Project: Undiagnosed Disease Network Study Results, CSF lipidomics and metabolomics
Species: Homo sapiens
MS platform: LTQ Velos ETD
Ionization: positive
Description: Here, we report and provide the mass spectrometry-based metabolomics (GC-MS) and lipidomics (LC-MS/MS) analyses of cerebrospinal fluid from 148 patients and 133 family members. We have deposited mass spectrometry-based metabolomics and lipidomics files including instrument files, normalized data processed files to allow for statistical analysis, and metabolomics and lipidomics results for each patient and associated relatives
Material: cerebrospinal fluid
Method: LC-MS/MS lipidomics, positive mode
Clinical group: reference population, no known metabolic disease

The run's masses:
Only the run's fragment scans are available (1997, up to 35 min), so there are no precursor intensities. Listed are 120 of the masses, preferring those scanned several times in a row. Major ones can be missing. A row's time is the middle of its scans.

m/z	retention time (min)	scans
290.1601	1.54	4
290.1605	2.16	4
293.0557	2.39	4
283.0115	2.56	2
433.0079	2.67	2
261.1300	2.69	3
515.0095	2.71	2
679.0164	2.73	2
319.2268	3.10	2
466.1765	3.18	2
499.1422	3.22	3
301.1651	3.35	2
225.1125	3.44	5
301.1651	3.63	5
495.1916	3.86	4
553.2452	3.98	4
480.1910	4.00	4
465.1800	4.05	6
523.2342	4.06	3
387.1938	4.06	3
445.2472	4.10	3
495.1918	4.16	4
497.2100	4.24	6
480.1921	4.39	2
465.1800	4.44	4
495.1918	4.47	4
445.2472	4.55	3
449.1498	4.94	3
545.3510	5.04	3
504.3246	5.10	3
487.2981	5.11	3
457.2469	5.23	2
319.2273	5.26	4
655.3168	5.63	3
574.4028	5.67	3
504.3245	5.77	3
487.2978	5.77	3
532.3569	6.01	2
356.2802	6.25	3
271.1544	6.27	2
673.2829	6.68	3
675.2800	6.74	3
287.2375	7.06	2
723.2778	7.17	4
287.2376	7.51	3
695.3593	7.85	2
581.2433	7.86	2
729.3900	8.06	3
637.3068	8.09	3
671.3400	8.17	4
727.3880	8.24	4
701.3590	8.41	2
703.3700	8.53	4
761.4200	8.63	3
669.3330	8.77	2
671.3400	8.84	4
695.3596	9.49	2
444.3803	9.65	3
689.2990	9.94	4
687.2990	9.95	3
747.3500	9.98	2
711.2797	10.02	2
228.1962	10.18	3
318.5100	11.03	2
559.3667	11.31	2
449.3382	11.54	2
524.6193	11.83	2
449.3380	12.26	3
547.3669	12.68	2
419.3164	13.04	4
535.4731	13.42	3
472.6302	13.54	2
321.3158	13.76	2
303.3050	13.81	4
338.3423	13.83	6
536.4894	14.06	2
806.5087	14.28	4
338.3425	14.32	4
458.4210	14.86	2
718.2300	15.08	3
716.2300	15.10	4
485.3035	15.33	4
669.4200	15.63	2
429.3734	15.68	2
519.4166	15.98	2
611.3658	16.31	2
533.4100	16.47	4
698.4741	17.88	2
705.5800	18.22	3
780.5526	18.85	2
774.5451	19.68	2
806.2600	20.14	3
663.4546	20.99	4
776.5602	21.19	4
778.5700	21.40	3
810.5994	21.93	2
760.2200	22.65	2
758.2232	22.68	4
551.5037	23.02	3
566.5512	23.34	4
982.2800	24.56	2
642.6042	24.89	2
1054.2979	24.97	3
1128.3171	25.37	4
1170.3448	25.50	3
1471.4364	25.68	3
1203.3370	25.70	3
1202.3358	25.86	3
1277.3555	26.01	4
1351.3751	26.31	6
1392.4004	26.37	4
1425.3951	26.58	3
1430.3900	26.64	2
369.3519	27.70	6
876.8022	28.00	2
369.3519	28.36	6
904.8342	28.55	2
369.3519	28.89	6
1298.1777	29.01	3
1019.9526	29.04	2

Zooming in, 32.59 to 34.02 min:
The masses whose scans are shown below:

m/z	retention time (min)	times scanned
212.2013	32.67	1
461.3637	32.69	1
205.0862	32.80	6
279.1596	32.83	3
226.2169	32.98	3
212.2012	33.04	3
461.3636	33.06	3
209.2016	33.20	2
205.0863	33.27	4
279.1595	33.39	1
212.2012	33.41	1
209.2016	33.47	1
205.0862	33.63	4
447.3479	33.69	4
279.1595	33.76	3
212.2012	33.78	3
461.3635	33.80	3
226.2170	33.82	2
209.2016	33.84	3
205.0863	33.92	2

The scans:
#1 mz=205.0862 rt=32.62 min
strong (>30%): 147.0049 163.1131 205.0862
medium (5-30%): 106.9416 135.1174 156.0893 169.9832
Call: Ion formula probably C12H13O3+. This scan alone may not settle the call.

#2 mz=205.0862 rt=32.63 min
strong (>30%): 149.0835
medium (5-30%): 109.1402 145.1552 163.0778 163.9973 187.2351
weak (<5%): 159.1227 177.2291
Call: Composition C12H13O3+; not identified further. This scan alone may not settle the call. Some main peaks are unassigned, so the spectrum may be mixed.

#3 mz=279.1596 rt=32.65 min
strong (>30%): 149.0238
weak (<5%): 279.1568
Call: Likely formula C16H22O4 ([M+H]+, ion C16H23O4+). Confidence 0.78. Likely class: Benzene and substituted derivatives.
Annotated peaks: m/z 279.1568 C16H23O4+ (precursor) | m/z 149.0238 C8H5O3+
Structure candidates for C16H22O4 [M+H]+, most likely first: Dibutyl phthalate, CCCCOC(=O)c1ccccc1C(=O)OCCCC 0.30 | Diisobutyl phthalate, CC(C)COC(=O)c1ccccc1C(=O)OCC(C)C 0.08 | Octyl hydrogen phthalate, CCCCCCCCOC(=O)c1ccccc1C(=O)O 0.07 | other 0.55

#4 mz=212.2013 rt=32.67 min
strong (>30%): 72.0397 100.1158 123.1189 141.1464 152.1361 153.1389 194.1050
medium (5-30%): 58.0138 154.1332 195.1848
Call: Ion formula probably C13H26NO+. Some main peaks are unassigned, so the spectrum may be mixed.

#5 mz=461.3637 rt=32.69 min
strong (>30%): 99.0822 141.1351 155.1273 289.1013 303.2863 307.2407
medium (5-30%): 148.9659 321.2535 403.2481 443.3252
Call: Ion formula probably C29H49O4+. This scan alone may not settle the call. Some main peaks are unassigned, so the spectrum may be mixed.

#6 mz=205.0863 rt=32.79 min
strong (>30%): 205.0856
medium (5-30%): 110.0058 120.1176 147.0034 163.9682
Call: Ion formula probably C12H13O3+. This scan alone may not settle the call.

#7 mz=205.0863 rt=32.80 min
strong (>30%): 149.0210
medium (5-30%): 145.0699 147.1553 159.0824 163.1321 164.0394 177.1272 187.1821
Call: Ion formula probably C12H13O3+. This scan alone may not settle the call. Some main peaks are unassigned, so the spectrum may be mixed.

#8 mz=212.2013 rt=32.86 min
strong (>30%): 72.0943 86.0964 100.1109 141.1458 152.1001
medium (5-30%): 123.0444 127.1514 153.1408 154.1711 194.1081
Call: Ion formula probably C13H26NO+.

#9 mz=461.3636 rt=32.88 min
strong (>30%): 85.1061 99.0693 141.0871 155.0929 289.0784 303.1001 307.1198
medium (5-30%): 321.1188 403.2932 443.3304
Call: Ion formula probably C29H49O4+. This scan alone may not settle the call. Some main peaks are unassigned, so the spectrum may be mixed.

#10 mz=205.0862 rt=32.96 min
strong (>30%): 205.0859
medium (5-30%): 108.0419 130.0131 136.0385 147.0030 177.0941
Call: Ion formula probably C12H13O3+. This scan alone may not settle the call.

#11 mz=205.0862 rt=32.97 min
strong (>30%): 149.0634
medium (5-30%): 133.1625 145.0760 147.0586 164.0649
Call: Ion formula probably C12H13O3+. This scan alone may not settle the call. Some main peaks are unassigned, so the spectrum may be mixed.

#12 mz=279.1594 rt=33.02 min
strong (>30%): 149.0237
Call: Likely formula C16H22O4 ([M+H]+, ion C16H23O4+). Confidence 0.84. Likely class: Benzene and substituted derivatives.
Annotated peaks: m/z 149.0237 C8H5O3+
Structure candidates for C16H22O4 [M+H]+, most likely first: Dibutyl phthalate, CCCCOC(=O)c1ccccc1C(=O)OCCCC 0.35 | Diisobutyl phthalate, CC(C)COC(=O)c1ccccc1C(=O)OCC(C)C 0.07 | Octyl hydrogen phthalate, CCCCCCCCOC(=O)c1ccccc1C(=O)O 0.06 | other 0.52

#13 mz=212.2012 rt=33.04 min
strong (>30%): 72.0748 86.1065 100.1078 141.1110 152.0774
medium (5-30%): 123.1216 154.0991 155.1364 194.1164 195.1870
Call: Ion formula probably C13H26NO+. Some main peaks are unassigned, so the spectrum may be mixed.

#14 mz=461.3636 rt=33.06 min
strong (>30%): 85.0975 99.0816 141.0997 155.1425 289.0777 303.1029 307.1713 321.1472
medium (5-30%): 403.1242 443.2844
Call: Ion formula probably C29H49O4+. This ion alone may not settle the call. Some main peaks are unassigned, so the spectrum may be mixed.

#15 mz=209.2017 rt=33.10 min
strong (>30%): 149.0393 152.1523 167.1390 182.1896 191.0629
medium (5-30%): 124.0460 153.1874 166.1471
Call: Ion formula probably C13H25N2+. This scan alone may not settle the call.

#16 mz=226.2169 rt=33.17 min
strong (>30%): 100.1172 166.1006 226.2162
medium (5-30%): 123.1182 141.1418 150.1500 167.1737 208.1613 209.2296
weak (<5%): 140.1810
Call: Ion formula probably C14H28NO+. This scan alone may not settle the call. Some main peaks are unassigned, so the spectrum may be mixed.

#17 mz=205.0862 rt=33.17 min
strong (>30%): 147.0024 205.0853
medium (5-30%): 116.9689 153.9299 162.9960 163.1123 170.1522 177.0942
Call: Ion formula probably C12H13O3+. This scan alone may not settle the call.

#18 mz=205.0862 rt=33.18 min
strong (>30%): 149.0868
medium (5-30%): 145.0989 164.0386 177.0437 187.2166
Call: Ion formula probably C12H13O3+. This scan alone may not settle the call. Some main peaks are unassigned, so the spectrum may be mixed.

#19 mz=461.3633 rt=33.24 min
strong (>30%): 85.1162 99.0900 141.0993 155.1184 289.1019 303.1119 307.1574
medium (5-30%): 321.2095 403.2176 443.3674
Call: Ion formula probably C29H49O4+. This ion alone may not settle the call. Some main peaks are unassigned, so the spectrum may be mixed.

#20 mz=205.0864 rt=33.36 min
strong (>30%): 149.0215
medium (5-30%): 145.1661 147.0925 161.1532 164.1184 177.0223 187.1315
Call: Ion formula probably C12H13O3+. This scan alone may not settle the call. Some main peaks are unassigned, so the spectrum may be mixed.

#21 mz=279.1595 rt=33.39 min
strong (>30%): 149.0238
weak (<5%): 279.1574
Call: Likely formula C16H22O4 ([M+H]+, ion C16H23O4+). Confidence 0.80. Likely class: Benzene and substituted derivatives.
Annotated peaks: m/z 279.1574 C16H23O4+ (precursor) | m/z 149.0238 C8H5O3+
Structure candidates for C16H22O4 [M+H]+, most likely first: Dibutyl phthalate, CCCCOC(=O)c1ccccc1C(=O)OCCCC 0.30 | Diisobutyl phthalate, CC(C)COC(=O)c1ccccc1C(=O)OCC(C)C 0.07 | Octyl hydrogen phthalate, CCCCCCCCOC(=O)c1ccccc1C(=O)O 0.07 | other 0.56

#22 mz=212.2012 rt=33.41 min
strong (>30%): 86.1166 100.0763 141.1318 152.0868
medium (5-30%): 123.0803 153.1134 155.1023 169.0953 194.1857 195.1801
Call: Ion formula probably C13H26NO+. Some main peaks are unassigned, so the spectrum may be mixed.

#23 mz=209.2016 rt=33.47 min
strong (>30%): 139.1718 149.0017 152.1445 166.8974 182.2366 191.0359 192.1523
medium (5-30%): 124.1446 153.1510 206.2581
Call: Ion formula probably C13H25N2+. This scan alone may not settle the call.

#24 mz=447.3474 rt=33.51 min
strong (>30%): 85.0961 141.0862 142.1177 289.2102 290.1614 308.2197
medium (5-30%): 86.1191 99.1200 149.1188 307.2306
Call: Ion formula probably C28H47O4+. This scan alone may not settle the call. Some main peaks are unassigned, so the spectrum may be mixed.

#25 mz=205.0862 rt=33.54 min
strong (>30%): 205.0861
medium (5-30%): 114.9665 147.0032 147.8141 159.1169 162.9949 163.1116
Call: Ion formula probably C12H13O3+. This scan alone may not settle the call.

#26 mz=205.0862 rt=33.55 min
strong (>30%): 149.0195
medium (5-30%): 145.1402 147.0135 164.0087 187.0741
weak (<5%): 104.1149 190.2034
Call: Ion formula probably C12H13O3+. This scan alone may not settle the call. Some main peaks are unassigned, so the spectrum may be mixed.

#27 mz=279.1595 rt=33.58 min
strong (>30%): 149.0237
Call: Likely formula C16H22O4 ([M+H]+, ion C16H23O4+). Confidence 0.78. Likely class: Benzene and substituted derivatives.
Annotated peaks: m/z 149.0237 C8H5O3+
Structure candidates for C16H22O4 [M+H]+, most likely first: Dibutyl phthalate, CCCCOC(=O)c1ccccc1C(=O)OCCCC 0.30 | Diisobutyl phthalate, CC(C)COC(=O)c1ccccc1C(=O)OCC(C)C 0.07 | Octyl hydrogen phthalate, CCCCCCCCOC(=O)c1ccccc1C(=O)O 0.06 | other 0.57

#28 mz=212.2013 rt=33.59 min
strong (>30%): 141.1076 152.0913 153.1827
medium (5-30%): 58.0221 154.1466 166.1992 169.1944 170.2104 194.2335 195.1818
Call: Ion formula probably C13H26NO+.

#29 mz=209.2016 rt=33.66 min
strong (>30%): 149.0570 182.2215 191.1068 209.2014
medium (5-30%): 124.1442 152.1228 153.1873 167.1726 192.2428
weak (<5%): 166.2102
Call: Likely siloxane background ion. This scan alone may not settle the call. Confidence 0.93.

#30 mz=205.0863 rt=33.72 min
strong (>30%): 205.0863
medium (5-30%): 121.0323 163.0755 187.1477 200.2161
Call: Likely formula C12H12O3 ([M+H]+, ion C12H13O3+).

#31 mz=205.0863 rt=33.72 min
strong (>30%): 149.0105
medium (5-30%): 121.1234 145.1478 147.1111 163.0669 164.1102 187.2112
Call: Ion formula probably C12H13O3+. This scan alone may not settle the call. Some main peaks are unassigned, so the spectrum may be mixed.

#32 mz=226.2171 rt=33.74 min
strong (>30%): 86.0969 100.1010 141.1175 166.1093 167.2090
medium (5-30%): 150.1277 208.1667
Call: By mass alone: 86.0969 C5H12N+. No confident formula. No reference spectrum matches.

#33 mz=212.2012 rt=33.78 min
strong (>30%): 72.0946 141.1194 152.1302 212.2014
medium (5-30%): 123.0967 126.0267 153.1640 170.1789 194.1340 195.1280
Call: Ion formula probably C13H26NO+.

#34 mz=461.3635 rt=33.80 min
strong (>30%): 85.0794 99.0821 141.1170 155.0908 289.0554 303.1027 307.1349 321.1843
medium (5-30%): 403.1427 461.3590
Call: Ion formula probably C29H49O4+. This ion alone may not settle the call. Some main peaks are unassigned, so the spectrum may be mixed.

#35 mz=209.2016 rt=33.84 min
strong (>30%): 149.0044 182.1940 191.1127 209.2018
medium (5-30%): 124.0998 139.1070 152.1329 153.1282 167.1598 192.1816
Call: Likely siloxane background ion. This scan alone may not settle the call. Confidence 0.93.

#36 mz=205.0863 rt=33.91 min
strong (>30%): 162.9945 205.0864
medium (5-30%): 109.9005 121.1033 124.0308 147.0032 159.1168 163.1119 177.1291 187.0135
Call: Ion formula probably C12H13O3+. This scan alone may not settle the call.

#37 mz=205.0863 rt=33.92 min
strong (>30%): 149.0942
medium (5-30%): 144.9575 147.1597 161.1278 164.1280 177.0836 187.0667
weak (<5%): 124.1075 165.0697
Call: Ion formula probably C12H13O3+. This scan alone may not settle the call. Some main peaks are unassigned, so the spectrum may be mixed.

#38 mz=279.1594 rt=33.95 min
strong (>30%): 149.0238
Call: Likely formula C16H22O4 ([M+H]+, ion C16H23O4+). Confidence 0.79. Likely class: Benzene and substituted derivatives.
Annotated peaks: m/z 149.0238 C8H5O3+
Structure candidates for C16H22O4 [M+H]+, most likely first: Dibutyl phthalate, CCCCOC(=O)c1ccccc1C(=O)OCCCC 0.30 | Diisobutyl phthalate, CC(C)COC(=O)c1ccccc1C(=O)OCC(C)C 0.08 | Octyl hydrogen phthalate, CCCCCCCCOC(=O)c1ccccc1C(=O)O 0.07 | other 0.55

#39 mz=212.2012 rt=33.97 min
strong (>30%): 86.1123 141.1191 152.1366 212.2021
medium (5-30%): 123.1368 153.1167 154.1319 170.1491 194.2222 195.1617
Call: Ion formula probably C13H26NO+. Some main peaks are unassigned, so the spectrum may be mixed.

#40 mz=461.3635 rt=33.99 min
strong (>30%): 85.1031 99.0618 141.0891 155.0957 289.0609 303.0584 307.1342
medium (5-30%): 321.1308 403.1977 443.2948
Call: Ion formula probably C29H49O4+. This ion alone may not settle the call. Some main peaks are unassigned, so the spectrum may be mixed.

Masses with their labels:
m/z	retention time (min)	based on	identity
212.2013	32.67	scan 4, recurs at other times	tentatively C13H26NO+ (the spectrum may be mixed) (perhaps background, or a peak's tail)
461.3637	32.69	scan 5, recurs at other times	tentatively C29H49O4+ (the spectrum may be mixed) (perhaps background, or a peak's tail)
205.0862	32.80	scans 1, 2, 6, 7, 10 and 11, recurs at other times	tentatively C12H13O3+ (perhaps background, or a peak's tail)
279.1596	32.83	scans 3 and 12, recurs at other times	probably C16H22O4 [M+H]+ (perhaps background, or a peak's tail)
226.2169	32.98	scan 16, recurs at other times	tentatively C14H28NO+ (the spectrum may be mixed) (perhaps background, or a peak's tail)
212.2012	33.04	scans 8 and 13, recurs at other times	tentatively C13H26NO+ (perhaps background, or a peak's tail)
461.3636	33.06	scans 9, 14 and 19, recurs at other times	tentatively C29H49O4+ (the spectrum may be mixed) (perhaps background, or a peak's tail)
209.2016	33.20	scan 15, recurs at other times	tentatively C13H25N2+ (perhaps background, or a peak's tail)
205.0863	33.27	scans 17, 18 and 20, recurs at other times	tentatively C12H13O3+ (perhaps background, or a peak's tail)
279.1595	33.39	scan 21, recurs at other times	probably C16H22O4 [M+H]+ (perhaps background, or a peak's tail)
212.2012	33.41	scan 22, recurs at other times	tentatively C13H26NO+ (the spectrum may be mixed) (perhaps background, or a peak's tail)
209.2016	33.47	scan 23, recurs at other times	tentatively C13H25N2+ (perhaps background, or a peak's tail)
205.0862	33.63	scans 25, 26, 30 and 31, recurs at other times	probably C12H12O3 [M+H]+ (perhaps background, or a peak's tail)
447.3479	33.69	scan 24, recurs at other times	tentatively C28H47O4+ (the spectrum may be mixed) (perhaps background, or a peak's tail)
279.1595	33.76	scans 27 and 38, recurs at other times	probably C16H22O4 [M+H]+ (perhaps background, or a peak's tail)
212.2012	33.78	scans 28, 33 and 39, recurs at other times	tentatively C13H26NO+ (perhaps background, or a peak's tail)
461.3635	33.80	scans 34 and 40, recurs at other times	tentatively C29H49O4+ (the spectrum may be mixed) (perhaps background, or a peak's tail)
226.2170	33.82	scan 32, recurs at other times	unknown (perhaps background, or a peak's tail)
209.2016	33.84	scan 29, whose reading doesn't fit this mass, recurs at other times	unknown (perhaps background, or a peak's tail)
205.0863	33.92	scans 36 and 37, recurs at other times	tentatively C12H13O3+ (perhaps background, or a peak's tail)